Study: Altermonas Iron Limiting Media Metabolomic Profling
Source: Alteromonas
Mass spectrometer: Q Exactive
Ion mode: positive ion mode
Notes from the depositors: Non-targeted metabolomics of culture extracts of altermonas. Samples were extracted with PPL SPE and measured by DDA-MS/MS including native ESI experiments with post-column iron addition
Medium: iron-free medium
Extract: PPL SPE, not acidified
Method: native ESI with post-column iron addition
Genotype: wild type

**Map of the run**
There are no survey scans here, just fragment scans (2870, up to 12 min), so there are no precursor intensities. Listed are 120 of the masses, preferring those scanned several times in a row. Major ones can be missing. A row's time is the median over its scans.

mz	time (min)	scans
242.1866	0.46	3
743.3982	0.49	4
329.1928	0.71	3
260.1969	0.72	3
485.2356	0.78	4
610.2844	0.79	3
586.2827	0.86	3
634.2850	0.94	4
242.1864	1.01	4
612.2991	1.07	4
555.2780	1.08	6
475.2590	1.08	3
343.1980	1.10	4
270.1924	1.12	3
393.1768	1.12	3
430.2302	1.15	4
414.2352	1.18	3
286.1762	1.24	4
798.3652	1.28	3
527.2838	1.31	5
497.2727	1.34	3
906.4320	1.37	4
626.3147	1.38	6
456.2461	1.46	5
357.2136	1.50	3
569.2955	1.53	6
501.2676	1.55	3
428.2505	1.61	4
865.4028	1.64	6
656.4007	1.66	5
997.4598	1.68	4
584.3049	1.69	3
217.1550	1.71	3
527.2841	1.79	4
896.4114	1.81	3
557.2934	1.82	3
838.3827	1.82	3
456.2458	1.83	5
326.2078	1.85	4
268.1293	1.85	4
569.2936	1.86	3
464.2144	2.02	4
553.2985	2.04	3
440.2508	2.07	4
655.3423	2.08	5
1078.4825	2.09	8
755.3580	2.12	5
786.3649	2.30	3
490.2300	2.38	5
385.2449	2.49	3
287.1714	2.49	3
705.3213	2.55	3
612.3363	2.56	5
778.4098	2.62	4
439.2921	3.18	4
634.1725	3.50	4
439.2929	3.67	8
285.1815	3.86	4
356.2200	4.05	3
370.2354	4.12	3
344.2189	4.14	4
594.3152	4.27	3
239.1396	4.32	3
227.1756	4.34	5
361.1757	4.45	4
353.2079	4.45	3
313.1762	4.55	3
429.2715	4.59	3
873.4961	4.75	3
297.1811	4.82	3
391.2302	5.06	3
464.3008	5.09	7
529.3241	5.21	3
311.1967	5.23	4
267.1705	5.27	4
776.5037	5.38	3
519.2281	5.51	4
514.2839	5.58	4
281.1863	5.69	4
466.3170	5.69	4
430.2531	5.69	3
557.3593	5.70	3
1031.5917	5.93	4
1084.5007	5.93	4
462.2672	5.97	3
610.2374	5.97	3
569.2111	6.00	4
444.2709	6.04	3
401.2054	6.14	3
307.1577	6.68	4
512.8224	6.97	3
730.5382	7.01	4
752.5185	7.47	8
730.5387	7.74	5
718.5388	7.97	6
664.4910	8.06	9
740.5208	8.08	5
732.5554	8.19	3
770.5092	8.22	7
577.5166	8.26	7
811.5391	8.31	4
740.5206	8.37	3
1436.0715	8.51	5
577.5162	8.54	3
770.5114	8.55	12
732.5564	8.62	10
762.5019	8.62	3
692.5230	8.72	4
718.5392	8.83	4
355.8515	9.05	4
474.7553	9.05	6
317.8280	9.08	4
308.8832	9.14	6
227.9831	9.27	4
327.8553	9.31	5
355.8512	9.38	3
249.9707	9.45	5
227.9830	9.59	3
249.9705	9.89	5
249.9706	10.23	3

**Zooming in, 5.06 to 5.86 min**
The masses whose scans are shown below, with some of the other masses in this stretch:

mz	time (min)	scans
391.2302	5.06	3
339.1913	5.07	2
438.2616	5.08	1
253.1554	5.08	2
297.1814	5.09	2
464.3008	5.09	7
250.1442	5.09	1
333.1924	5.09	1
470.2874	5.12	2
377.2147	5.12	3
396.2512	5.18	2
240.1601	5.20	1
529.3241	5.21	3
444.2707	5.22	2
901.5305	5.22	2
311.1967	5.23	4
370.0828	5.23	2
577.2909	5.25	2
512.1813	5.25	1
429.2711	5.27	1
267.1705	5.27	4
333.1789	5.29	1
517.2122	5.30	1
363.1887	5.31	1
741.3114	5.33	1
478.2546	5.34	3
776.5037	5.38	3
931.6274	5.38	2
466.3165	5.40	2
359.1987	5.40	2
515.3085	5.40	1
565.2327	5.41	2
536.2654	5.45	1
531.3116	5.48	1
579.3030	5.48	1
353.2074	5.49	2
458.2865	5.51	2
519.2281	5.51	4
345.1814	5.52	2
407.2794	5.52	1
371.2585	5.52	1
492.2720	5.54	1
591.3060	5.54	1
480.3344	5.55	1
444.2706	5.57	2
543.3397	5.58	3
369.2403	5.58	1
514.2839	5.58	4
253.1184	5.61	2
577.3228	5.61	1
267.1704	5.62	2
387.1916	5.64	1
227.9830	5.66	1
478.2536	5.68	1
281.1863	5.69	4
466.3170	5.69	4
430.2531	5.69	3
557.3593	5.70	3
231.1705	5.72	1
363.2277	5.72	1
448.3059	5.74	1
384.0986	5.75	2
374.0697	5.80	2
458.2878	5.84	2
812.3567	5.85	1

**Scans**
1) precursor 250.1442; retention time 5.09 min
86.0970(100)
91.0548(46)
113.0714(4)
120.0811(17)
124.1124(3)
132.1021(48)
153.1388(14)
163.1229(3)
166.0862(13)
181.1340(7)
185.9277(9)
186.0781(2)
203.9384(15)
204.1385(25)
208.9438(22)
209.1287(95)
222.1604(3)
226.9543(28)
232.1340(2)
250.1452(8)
The ion is C14H20NO3+. Class: Carboxylic acids and derivatives.
Annotated peaks:
  86.0970 = C5H12N+
  91.0548 = C7H7+
  120.0811 = C8H10N+
  132.1021 = C6H14NO2+
  166.0862 = C9H12NO2+
  204.1385 = C13H18NO+
  250.1452 = precursor

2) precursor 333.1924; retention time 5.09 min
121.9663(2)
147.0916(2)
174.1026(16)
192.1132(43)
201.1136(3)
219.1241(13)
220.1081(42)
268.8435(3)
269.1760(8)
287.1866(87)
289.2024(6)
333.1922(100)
Likely formula C17H24N4O3 ([M+H]+, ion C17H25N4O3+). Class: Carboxylic acids and derivatives.
Annotated peaks:
  174.1026 = C10H12N3+
  192.1132 = C10H14N3O+
  219.1241 = C11H15N4O+
  220.1081 = C11H14N3O2+
  269.1760 = C16H21N4+
  287.1866 = C16H23N4O+
  289.2024 = C16H25N4O+
  333.1922 = precursor

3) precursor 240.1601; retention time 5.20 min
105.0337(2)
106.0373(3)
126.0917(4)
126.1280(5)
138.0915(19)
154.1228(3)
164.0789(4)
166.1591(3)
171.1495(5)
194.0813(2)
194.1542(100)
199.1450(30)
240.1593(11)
Likely formula C13H21NO3 ([M+H]+, ion C13H22NO3+). Class: Carboxylic acids and derivatives.
Annotated peaks:
  126.1280 = C8H16N+
  138.0915 = C8H12NO+
  194.1542 = C12H20NO+
  240.1593 = precursor

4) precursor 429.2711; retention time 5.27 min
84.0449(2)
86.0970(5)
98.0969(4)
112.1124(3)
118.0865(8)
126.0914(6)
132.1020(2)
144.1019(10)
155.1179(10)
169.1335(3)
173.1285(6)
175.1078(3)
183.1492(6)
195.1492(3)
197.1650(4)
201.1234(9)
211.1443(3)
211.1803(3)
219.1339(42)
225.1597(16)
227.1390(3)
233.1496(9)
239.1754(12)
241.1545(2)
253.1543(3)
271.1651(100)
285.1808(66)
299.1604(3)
Best formula C20H36N4O6 as [M+H]+; not identified further.
Annotated peaks:
  86.0970 = C5H12N+
  98.0969 = C6H12N+
  118.0865 = C5H12NO2+
  126.0914 = C7H12NO+
  144.1019 = C7H14NO2+
  155.1179 = C8H15N2O+
  173.1285 = C8H17N2O2+
  183.1492 = C10H19N2O+
  201.1234 = C9H17N2O3+
  219.1339 = C9H19N2O4+
  225.1597 = C12H21N2O2+
  233.1496 = C10H21N2O4+
  239.1754 = C13H23N2O2+
  271.1651 = C13H23N2O4+
  285.1808 = C14H25N2O4+

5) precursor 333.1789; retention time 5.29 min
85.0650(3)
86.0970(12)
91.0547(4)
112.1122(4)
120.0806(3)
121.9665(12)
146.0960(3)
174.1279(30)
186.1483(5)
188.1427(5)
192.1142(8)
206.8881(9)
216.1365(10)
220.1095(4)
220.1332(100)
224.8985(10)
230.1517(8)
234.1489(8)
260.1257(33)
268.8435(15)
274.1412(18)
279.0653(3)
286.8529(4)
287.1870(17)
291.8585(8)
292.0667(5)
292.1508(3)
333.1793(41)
The ion is C16H26N2NaO4+. This ion alone may not settle the call.
Annotated peaks:
  86.0970 = C5H12N+
  174.1279 = C12H16N+
  186.1483 = C10H20NO2+
  188.1427 = C13H18N+
  216.1365 = C12H19NNaO+
  220.1332 = C13H18NO2+
  230.1517 = C13H21NNaO+
  234.1489 = C14H20NO2+
  260.1257 = C13H19NNaO3+
  274.1412 = C14H21NNaO3+
  333.1793 = precursor

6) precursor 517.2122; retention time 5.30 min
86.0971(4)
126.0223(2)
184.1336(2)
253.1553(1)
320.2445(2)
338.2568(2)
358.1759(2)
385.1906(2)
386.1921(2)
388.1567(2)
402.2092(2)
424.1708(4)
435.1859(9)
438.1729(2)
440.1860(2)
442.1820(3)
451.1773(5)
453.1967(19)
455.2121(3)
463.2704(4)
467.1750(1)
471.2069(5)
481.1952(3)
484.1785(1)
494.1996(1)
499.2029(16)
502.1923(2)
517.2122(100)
Formula C33H28N2O4 ([M+H]+), rings plus double bonds: 21. No structure assigned.
Annotated peaks:
  86.0971 = C5H12N+
  385.1906 = C25H25N2O2+
  386.1921 = C29H24N+
  388.1567 = C27H20N2O+•
  424.1708 = C31H22NO+
  435.1859 = C32H23N2+
  438.1729 = C31H22N2O+•
  440.1860 = C28H26NO4+
  442.1820 = C31H24NO2+
  451.1773 = C29H25NO4+•
  453.1967 = C32H25N2O+
  455.2121 = C32H27N2O+
  467.1750 = C32H23N2O2+
  471.2069 = C32H27N2O2+
  499.2029 = C33H27N2O3+
  517.2122 = precursor

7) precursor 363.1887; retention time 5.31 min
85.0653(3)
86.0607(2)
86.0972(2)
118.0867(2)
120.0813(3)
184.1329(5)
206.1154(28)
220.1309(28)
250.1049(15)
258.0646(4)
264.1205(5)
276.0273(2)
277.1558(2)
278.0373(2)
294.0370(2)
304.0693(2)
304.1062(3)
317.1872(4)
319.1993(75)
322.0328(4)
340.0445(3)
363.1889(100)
Likely formula C17H28N2O5 ([M+Na]+, ion C17H28N2NaO5+). Class: Carboxylic acids and derivatives.
Annotated peaks:
  85.0653 = C5H9O+
  184.1329 = C10H18NO2+
  206.1154 = C10H17NNaO2+
  220.1309 = C11H19NNaO2+
  250.1049 = C11H17NNaO4+
  264.1205 = C12H19NNaO4+
  319.1993 = C16H28N2NaO3+
  363.1889 = precursor
Ranked candidates for C17H28N2O5 [M+Na]+:
  0.46 Perindoprilat, CCCC(NC(C)C(=O)N1C(C(=O)O)CC2CCCCC21)C(=O)O
  0.54 other

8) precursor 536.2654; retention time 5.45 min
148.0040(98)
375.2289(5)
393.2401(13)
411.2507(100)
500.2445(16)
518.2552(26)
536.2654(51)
Likely CC(CCC(=O)NCCS(=O)(=O)O)C1CCC2C3C(O)CC4CC(=O)CCC4(C)C3CC(O)C12C or a close isomer (C26H43NO7S, [M+Na]+). Class: Steroids and steroid derivatives.
Annotated peaks:
  411.2507 = C24H36NaO4+
  518.2552 = C26H41NNaO6S+
  536.2654 = precursor
Ranked candidates for C26H43NO7S [M+Na]+:
  0.29 CC(CCC(=O)NCCS(=O)(=O)O)C1CCC2C3C(O)CC4CC(=O)CCC4(C)C3CC(O)C12C
  0.71 other

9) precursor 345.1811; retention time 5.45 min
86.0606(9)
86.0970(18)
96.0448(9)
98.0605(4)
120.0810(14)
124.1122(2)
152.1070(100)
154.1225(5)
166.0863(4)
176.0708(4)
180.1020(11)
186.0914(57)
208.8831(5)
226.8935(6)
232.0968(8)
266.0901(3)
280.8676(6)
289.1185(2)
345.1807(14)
Likely formula C19H24N2O4 ([M+H]+, ion C19H25N2O4+). Class: Carboxylic acids and derivatives.
Annotated peaks:
  86.0606 = C4H8NO+
  86.0970 = C5H12N+
  96.0448 = C5H6NO+
  120.0810 = C8H10N+
  152.1070 = C9H14NO+
  154.1225 = C9H16NO+
  166.0863 = C9H12NO2+
  180.1020 = C10H14NO2+
  186.0914 = C12H12NO+
  232.0968 = C13H14NO3+
  345.1807 = precursor

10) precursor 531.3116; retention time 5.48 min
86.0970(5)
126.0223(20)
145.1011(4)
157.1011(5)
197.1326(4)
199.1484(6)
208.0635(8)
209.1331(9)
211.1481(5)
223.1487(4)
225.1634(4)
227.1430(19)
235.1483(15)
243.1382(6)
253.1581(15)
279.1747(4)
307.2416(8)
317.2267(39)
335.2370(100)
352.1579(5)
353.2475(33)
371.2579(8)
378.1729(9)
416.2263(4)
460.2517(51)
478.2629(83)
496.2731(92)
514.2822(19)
Comes out with scan 8, and the two masses fit one molecule, C26H43NO7S, as [M+Na]+ there and [M+NH4]+ here. The ion is then C26H47N2O7S+.
Annotated peaks:
  86.0970 = C5H12N+
  126.0223 = C2H8NO3S+
  145.1011 = C11H13+
  157.1011 = C12H13+
  199.1484 = C15H19+
  208.0635 = C7H14NO4S+
  209.1331 = C16H17+
  211.1481 = C16H19+
  225.1634 = C17H21+
  227.1430 = C16H19O+
  243.1382 = C16H19O2+
  371.2579 = C24H35O3+
  416.2263 = C24H34NO3S+
  460.2517 = C26H38NO4S+
  478.2629 = C26H40NO5S+
  496.2731 = C26H42NO6S+
  514.2822 = C26H44NO7S+
Ranked candidates for C26H43NO7S [M+NH4]+:
  0.44 7-oxo-taurodeoxycholate, CC(CCC(=O)NCCS(=O)(=O)O)C1CCC2C3C(=O)CC4CC(O)CCC4(C)C3CC(O)C12C
  0.56 other

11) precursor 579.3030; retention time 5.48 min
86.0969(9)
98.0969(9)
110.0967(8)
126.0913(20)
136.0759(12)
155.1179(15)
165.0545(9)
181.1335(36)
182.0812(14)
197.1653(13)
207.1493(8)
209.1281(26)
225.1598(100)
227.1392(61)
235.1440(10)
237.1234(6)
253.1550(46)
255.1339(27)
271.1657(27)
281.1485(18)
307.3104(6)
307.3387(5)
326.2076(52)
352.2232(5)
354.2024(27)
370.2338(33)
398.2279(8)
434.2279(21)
Low-mass fragments fit 155.1179 C8H15N2O+, 136.0759 C8H10NO+, 126.0913 C7H12NO+, 110.0967 C7H12N+, 98.0969 C6H12N+, 86.0969 C5H12N+. Formula candidates: C28H43N4O9+, score 0.15.

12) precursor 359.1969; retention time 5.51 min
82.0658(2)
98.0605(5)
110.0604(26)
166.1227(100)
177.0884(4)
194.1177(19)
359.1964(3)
C20H27N2O4+ fits the precursor's mass; [M+H]+ of C20H26N2O4. Structure not assigned.
Annotated peaks:
  98.0605 = C5H8NO+
  110.0604 = C6H8NO+
  166.1227 = C10H16NO+
  194.1177 = C11H16NO2+
  359.1964 = precursor

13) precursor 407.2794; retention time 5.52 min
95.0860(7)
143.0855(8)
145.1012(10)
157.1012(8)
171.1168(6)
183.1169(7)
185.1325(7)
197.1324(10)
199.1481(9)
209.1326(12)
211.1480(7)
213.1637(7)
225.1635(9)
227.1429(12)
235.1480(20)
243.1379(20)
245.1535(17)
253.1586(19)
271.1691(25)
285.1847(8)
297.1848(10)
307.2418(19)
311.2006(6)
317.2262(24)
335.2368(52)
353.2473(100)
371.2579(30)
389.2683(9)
Putatively 3-alpha-7-beta-12-keto (C24H38O5, [M+H]+): CC(CCC(=O)O)C1CCC2C3C(O)CC4CC(O)CCC4(C)C3CC(=O)C12C Stereochemistry is not determined. Belongs to Lipids and lipid-like molecules / Steroids and steroid derivatives.
Annotated peaks:
  95.0860 = C7H11+
  143.0855 = C11H11+
  145.1012 = C11H13+
  157.1012 = C12H13+
  171.1168 = C13H15+
  183.1169 = C14H15+
  185.1325 = C14H17+
  197.1324 = C15H17+
  199.1481 = C15H19+
  209.1326 = C16H17+
  211.1480 = C16H19+
  213.1637 = C16H21+
  245.1535 = C16H21O2+
  307.2418 = C23H31+
  317.2262 = C24H29+
  335.2368 = C24H31O+
  353.2473 = C24H33O2+
  371.2579 = C24H35O3+
  389.2683 = C24H37O4+

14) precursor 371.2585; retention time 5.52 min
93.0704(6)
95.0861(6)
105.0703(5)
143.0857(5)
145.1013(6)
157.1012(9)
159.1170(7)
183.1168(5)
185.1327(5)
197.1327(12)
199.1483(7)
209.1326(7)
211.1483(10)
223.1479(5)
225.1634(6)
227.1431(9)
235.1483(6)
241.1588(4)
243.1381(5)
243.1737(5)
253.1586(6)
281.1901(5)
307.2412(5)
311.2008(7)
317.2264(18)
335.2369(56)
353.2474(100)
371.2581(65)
Comes out with scan 13, and the two masses fit one molecule, C24H38O5, as [M+H]+ there and [M+H-2H2O]+ here. So this ion is probably C24H35O3+.
Annotated peaks:
  93.0704 = C7H9+
  95.0861 = C7H11+
  105.0703 = C8H9+
  143.0857 = C11H11+
  145.1013 = C11H13+
  157.1012 = C12H13+
  159.1170 = C12H15+
  183.1168 = C14H15+
  185.1327 = C14H17+
  197.1327 = C15H17+
  199.1483 = C15H19+
  211.1483 = C16H19+
  225.1634 = C17H21+
  243.1381 = C16H19O2+
  243.1737 = C17H23O+
  253.1586 = C18H21O+
  307.2412 = C23H31+
  317.2264 = C24H29+
  335.2369 = C24H31O+
  353.2474 = C24H33O2+
  371.2581 = precursor

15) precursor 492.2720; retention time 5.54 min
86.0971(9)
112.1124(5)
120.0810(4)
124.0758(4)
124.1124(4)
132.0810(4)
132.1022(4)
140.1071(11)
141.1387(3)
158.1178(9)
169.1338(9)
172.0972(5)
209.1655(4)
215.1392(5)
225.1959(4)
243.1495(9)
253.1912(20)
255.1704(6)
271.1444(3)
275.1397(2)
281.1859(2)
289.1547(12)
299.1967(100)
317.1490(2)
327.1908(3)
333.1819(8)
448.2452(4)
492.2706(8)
Likely formula C25H37N3O7 ([M+H]+, ion C25H38N3O7+).
Annotated peaks:
  86.0971 = C5H12N+
  112.1124 = C7H14N+
  120.0810 = C8H10N+
  124.1124 = C8H14N+
  140.1071 = C8H14NO+
  158.1178 = C8H16NO2+
  169.1338 = C9H17N2O+
  172.0972 = C8H14NO3+
  215.1392 = C10H19N2O3+
  243.1495 = C15H19N2O+
  253.1912 = C14H25N2O2+
  255.1704 = C13H23N2O3+
  289.1547 = C16H21N2O3+
  299.1967 = C15H27N2O4+
  333.1819 = C18H25N2O4+
  492.2706 = precursor

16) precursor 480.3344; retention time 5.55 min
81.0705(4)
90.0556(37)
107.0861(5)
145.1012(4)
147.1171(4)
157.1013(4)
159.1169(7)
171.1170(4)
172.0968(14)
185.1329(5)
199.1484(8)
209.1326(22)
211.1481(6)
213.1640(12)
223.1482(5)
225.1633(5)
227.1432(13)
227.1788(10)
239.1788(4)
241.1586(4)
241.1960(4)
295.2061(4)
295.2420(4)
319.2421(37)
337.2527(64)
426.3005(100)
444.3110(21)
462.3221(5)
[M+H]+ of Ala-CA (C27H45NO6); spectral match. CC(NC(=O)CCC(C)C1CCC2C3C(O)CC4CC(O)CCC4(C)C3CC(O)C12C)C(=O)O No standard was run, so an isomer is possible.
Annotated peaks:
  81.0705 = C6H9+
  90.0556 = C3H8NO2+
  107.0861 = C8H11+
  145.1012 = C11H13+
  147.1171 = C11H15+
  157.1013 = C12H13+
  159.1169 = C12H15+
  171.1170 = C13H15+
  172.0968 = C8H14NO3+ (piece *C(C)CCC(=O)NC(C)C(=O)O)
  185.1329 = C14H17+
  199.1484 = C15H19+
  209.1326 = C16H17+
  211.1481 = C16H19+
  213.1640 = C16H21+
  223.1482 = C17H19+
  225.1633 = C17H21+
  227.1432 = C16H19O+
  227.1788 = C17H23+
  239.1788 = C18H23+
  241.1586 = C17H21O+
  241.1960 = C18H25+
  319.2421 = C24H31+
  337.2527 = C24H33O+
  426.3005 = C27H40NO3+
  444.3110 = C27H42NO4+
  462.3221 = C27H44NO5+

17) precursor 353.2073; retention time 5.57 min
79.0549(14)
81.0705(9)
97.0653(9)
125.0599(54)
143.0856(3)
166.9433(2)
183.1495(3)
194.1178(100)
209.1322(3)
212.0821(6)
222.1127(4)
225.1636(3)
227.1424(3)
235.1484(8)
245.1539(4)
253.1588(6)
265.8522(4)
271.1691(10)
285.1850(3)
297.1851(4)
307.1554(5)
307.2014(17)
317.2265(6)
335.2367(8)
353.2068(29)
Likely formula C18H28N2O5 ([M+H]+, ion C18H29N2O5+). Class: Carboxylic acids and derivatives.
Annotated peaks:
  79.0549 = C6H7+
  81.0705 = C6H9+
  97.0653 = C6H9O+
  125.0599 = C7H9O2+
  194.1178 = C11H16NO2+
  222.1127 = C12H16NO3+
  307.1554 = C17H23O5+
  307.2014 = C17H27N2O3+
  353.2068 = precursor

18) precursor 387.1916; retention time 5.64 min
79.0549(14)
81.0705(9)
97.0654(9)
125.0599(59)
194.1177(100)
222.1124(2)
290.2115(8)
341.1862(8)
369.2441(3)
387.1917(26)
Likely formula C21H26N2O5 ([M+H]+, ion C21H27N2O5+).
Annotated peaks:
  79.0549 = C6H7+
  81.0705 = C6H9+
  97.0654 = C6H9O+
  125.0599 = C7H9O2+
  194.1177 = C11H16NO2+
  341.1862 = C20H25N2O3+
  387.1917 = precursor

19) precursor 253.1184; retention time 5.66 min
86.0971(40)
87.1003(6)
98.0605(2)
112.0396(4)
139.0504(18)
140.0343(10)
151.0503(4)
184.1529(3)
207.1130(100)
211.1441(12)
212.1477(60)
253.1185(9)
Likely formula C12H16N2O4 ([M+H]+, ion C12H17N2O4+). Class: Carboxylic acids and derivatives.
Annotated peaks:
  86.0971 = C5H12N+
  112.0396 = C5H6NO2+
  139.0504 = C6H7N2O2+
  140.0343 = C6H6NO3+
  151.0503 = C7H7N2O2+
  207.1130 = C11H15N2O2+
  253.1185 = precursor
Ranked candidates for C12H16N2O4 [M+H]+:
  0.18 CCC(C)C(NC(=O)c1ncccc1O)C(=O)O
  0.82 other

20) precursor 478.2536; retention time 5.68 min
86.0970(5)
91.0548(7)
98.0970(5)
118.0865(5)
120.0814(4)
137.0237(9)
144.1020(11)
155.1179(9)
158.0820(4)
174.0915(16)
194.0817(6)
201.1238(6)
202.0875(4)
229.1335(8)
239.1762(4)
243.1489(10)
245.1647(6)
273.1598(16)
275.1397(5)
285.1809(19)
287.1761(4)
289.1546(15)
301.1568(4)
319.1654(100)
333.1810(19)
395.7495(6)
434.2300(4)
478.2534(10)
Likely formula C24H35N3O7 ([M+H]+, ion C24H36N3O7+). Class: Carboxylic acids and derivatives.
Annotated peaks:
  86.0970 = C5H12N+
  91.0548 = C7H7+
  98.0970 = C6H12N+
  118.0865 = C5H12NO2+
  120.0814 = C8H10N+
  137.0237 = C7H5O3+
  144.1020 = C7H14NO2+
  155.1179 = C8H15N2O+
  174.0915 = C11H12NO+
  194.0817 = C10H12NO3+
  201.1238 = C9H17N2O3+
  229.1335 = C14H17N2O+
  239.1762 = C13H23N2O2+
  243.1489 = C15H19N2O+
  245.1647 = C15H21N2O+
  273.1598 = C16H21N2O2+
  275.1397 = C15H19N2O3+
  285.1809 = C14H25N2O4+
  287.1761 = C17H23N2O2+
  289.1546 = C16H21N2O3+
  319.1654 = C17H23N2O4+
  333.1810 = C18H25N2O4+
  434.2300 = C22H32N3O6+
  478.2534 = precursor

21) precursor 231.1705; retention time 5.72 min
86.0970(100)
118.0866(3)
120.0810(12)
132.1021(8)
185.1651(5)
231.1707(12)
The ion is C11H23N2O3+. Class: Carboxylic acids and derivatives.
Annotated peaks:
  86.0970 = C5H12N+
  120.0810 = C8H10N+
  132.1021 = C6H14NO2+
  185.1651 = C10H21N2O+
  231.1707 = precursor

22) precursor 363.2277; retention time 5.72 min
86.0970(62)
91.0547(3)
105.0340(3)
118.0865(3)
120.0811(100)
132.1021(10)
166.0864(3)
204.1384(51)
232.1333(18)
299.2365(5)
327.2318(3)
Likely formula C20H30N2O4 ([M+H]+, ion C20H31N2O4+). Class: Carboxylic acids and derivatives.
Annotated peaks:
  86.0970 = C5H12N+
  120.0811 = C8H10N+
  132.1021 = C6H14NO2+
  204.1384 = C13H18NO+
  232.1333 = C14H18NO2+

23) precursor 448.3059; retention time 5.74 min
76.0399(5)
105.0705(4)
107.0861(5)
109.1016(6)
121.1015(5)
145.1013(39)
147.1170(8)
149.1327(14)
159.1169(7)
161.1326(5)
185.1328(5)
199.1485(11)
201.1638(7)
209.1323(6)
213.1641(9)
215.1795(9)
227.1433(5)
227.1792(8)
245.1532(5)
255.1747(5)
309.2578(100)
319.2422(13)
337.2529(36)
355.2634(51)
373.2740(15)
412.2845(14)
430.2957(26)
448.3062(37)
The ion is C26H42NO5+. Class: Steroids and steroid derivatives.
Annotated peaks:
  76.0399 = C2H6NO2+
  105.0705 = C8H9+
  107.0861 = C8H11+
  109.1016 = C8H13+
  121.1015 = C9H13+
  145.1013 = C11H13+
  147.1170 = C11H15+
  149.1327 = C11H17+
  159.1169 = C12H15+
  161.1326 = C12H17+
  185.1328 = C14H17+
  199.1485 = C15H19+
  201.1638 = C15H21+
  209.1323 = C16H17+
  213.1641 = C16H21+
  215.1795 = C16H23+
  227.1433 = C16H19O+
  227.1792 = C17H23+
  245.1532 = C16H21O2+
  255.1747 = C18H23O+
  309.2578 = C23H33+
  319.2422 = C24H31+
  337.2529 = C24H33O+
  355.2634 = C24H35O2+
  373.2740 = C24H37O3+
  412.2845 = C26H38NO3+
  430.2957 = C26H40NO4+
  448.3062 = precursor

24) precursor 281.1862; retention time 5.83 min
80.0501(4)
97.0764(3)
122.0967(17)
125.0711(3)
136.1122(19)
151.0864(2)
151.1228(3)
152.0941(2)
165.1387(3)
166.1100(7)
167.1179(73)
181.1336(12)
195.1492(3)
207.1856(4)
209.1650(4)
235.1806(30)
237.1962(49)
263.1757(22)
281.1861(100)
The ion is C15H25N2O3+.
Annotated peaks:
  80.0501 = C5H6N+
  97.0764 = C5H9N2+
  122.0967 = C8H12N+
  125.0711 = C6H9N2O+
  136.1122 = C9H14N+
  151.1228 = C9H15N2+
  165.1387 = C10H17N2+
  167.1179 = C9H15N2O+
  181.1336 = C10H17N2O+
  207.1856 = C13H23N2+
  209.1650 = C12H21N2O+
  235.1806 = C14H23N2O+
  237.1962 = C14H25N2O+
  263.1757 = C15H23N2O2+
  281.1861 = precursor

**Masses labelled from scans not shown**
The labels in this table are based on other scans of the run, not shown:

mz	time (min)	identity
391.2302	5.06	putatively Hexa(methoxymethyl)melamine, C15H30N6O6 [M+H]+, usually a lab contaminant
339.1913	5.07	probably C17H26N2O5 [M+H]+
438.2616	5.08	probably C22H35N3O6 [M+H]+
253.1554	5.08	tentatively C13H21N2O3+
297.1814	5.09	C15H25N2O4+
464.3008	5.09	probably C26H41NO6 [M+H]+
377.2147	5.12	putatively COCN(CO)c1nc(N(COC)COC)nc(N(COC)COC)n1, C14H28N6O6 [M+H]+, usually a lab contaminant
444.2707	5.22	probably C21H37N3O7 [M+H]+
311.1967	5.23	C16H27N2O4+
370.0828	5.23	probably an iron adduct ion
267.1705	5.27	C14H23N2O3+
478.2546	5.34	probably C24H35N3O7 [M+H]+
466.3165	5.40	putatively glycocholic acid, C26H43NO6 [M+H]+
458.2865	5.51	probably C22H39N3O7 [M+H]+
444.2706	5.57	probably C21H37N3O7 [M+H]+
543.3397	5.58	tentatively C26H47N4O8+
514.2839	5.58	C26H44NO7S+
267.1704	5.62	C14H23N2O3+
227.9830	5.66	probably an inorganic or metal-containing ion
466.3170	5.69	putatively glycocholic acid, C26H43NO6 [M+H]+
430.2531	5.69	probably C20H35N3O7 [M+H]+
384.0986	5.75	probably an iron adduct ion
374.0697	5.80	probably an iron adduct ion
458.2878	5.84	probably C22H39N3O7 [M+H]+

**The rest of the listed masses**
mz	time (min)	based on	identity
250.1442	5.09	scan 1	C14H20NO3+
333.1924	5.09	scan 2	probably C17H24N4O3 [M+H]+
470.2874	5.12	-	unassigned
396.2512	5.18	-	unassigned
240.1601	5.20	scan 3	probably C13H21NO3 [M+H]+
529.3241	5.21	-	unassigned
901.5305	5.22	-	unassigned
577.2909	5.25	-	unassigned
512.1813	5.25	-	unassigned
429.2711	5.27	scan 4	probably C20H36N4O6 [M+H]+
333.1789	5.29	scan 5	probably C16H26N2NaO4+
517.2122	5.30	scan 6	probably C33H28N2O4 [M+H]+
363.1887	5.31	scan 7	probably C17H28N2O5 [M+Na]+
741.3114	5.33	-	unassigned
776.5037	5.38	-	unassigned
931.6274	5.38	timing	probably [2M+H]+ of the molecule that gives 466.3165 (putatively glycocholic acid)
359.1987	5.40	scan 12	probably C20H26N2O4 [M+H]+
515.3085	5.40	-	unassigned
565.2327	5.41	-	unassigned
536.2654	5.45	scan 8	likely CC(CCC(=O)NCCS(=O)(=O)O)C1CCC2C3C(O)CC4CC(=O)CCC4(C)C3CC(O)C12C or an isomer, C26H43NO7S [M+Na]+
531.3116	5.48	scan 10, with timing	probably [M+NH4]+ of the molecule that gives 536.2654 (C26H43NO7S)
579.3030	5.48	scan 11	unassigned
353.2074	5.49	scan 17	probably C18H28N2O5 [M+H]+
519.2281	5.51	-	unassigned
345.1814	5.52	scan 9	probably C19H24N2O4 [M+H]+
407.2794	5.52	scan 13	putatively 3-alpha-7-beta-12-keto, C24H38O5 [M+H]+
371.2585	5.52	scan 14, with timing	probably [M+H-2H2O]+ of the molecule that gives 407.2794 (putatively 3-alpha-7-beta-12-keto)
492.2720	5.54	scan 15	probably C25H37N3O7 [M+H]+
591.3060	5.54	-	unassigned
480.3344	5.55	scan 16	putatively Ala-CA, C27H45NO6 [M+H]+
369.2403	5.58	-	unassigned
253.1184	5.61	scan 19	probably C12H16N2O4 [M+H]+
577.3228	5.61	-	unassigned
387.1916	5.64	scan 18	probably C21H26N2O5 [M+H]+
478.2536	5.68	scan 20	probably C24H35N3O7 [M+H]+
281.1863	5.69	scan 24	C15H25N2O3+
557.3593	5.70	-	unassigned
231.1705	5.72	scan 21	C11H23N2O3+
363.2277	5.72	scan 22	probably C20H30N2O4 [M+H]+
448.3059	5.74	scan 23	C26H42NO5+
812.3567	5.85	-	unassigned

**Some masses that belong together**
- At 5.40 min, 2 masses probably come from one molecule, putatively glycocholic acid (C26H43NO6): 466.3165 [M+H]+ and 931.6274 [2M+H]+.
- At 5.45 min, 2 masses probably come from one molecule, likely CC(CCC(=O)NCCS(=O)(=O)O)C1CCC2C3C(O)CC4CC(=O)CCC4(C)C3CC(O)C12C or an isomer (C26H43NO7S): 536.2654 [M+Na]+ and 531.3116 [M+NH4]+.
- At 5.52 min, 2 masses probably come from one molecule, putatively 3-alpha-7-beta-12-keto (C24H38O5): 407.2794 [M+H]+ and 371.2585 [M+H-2H2O]+.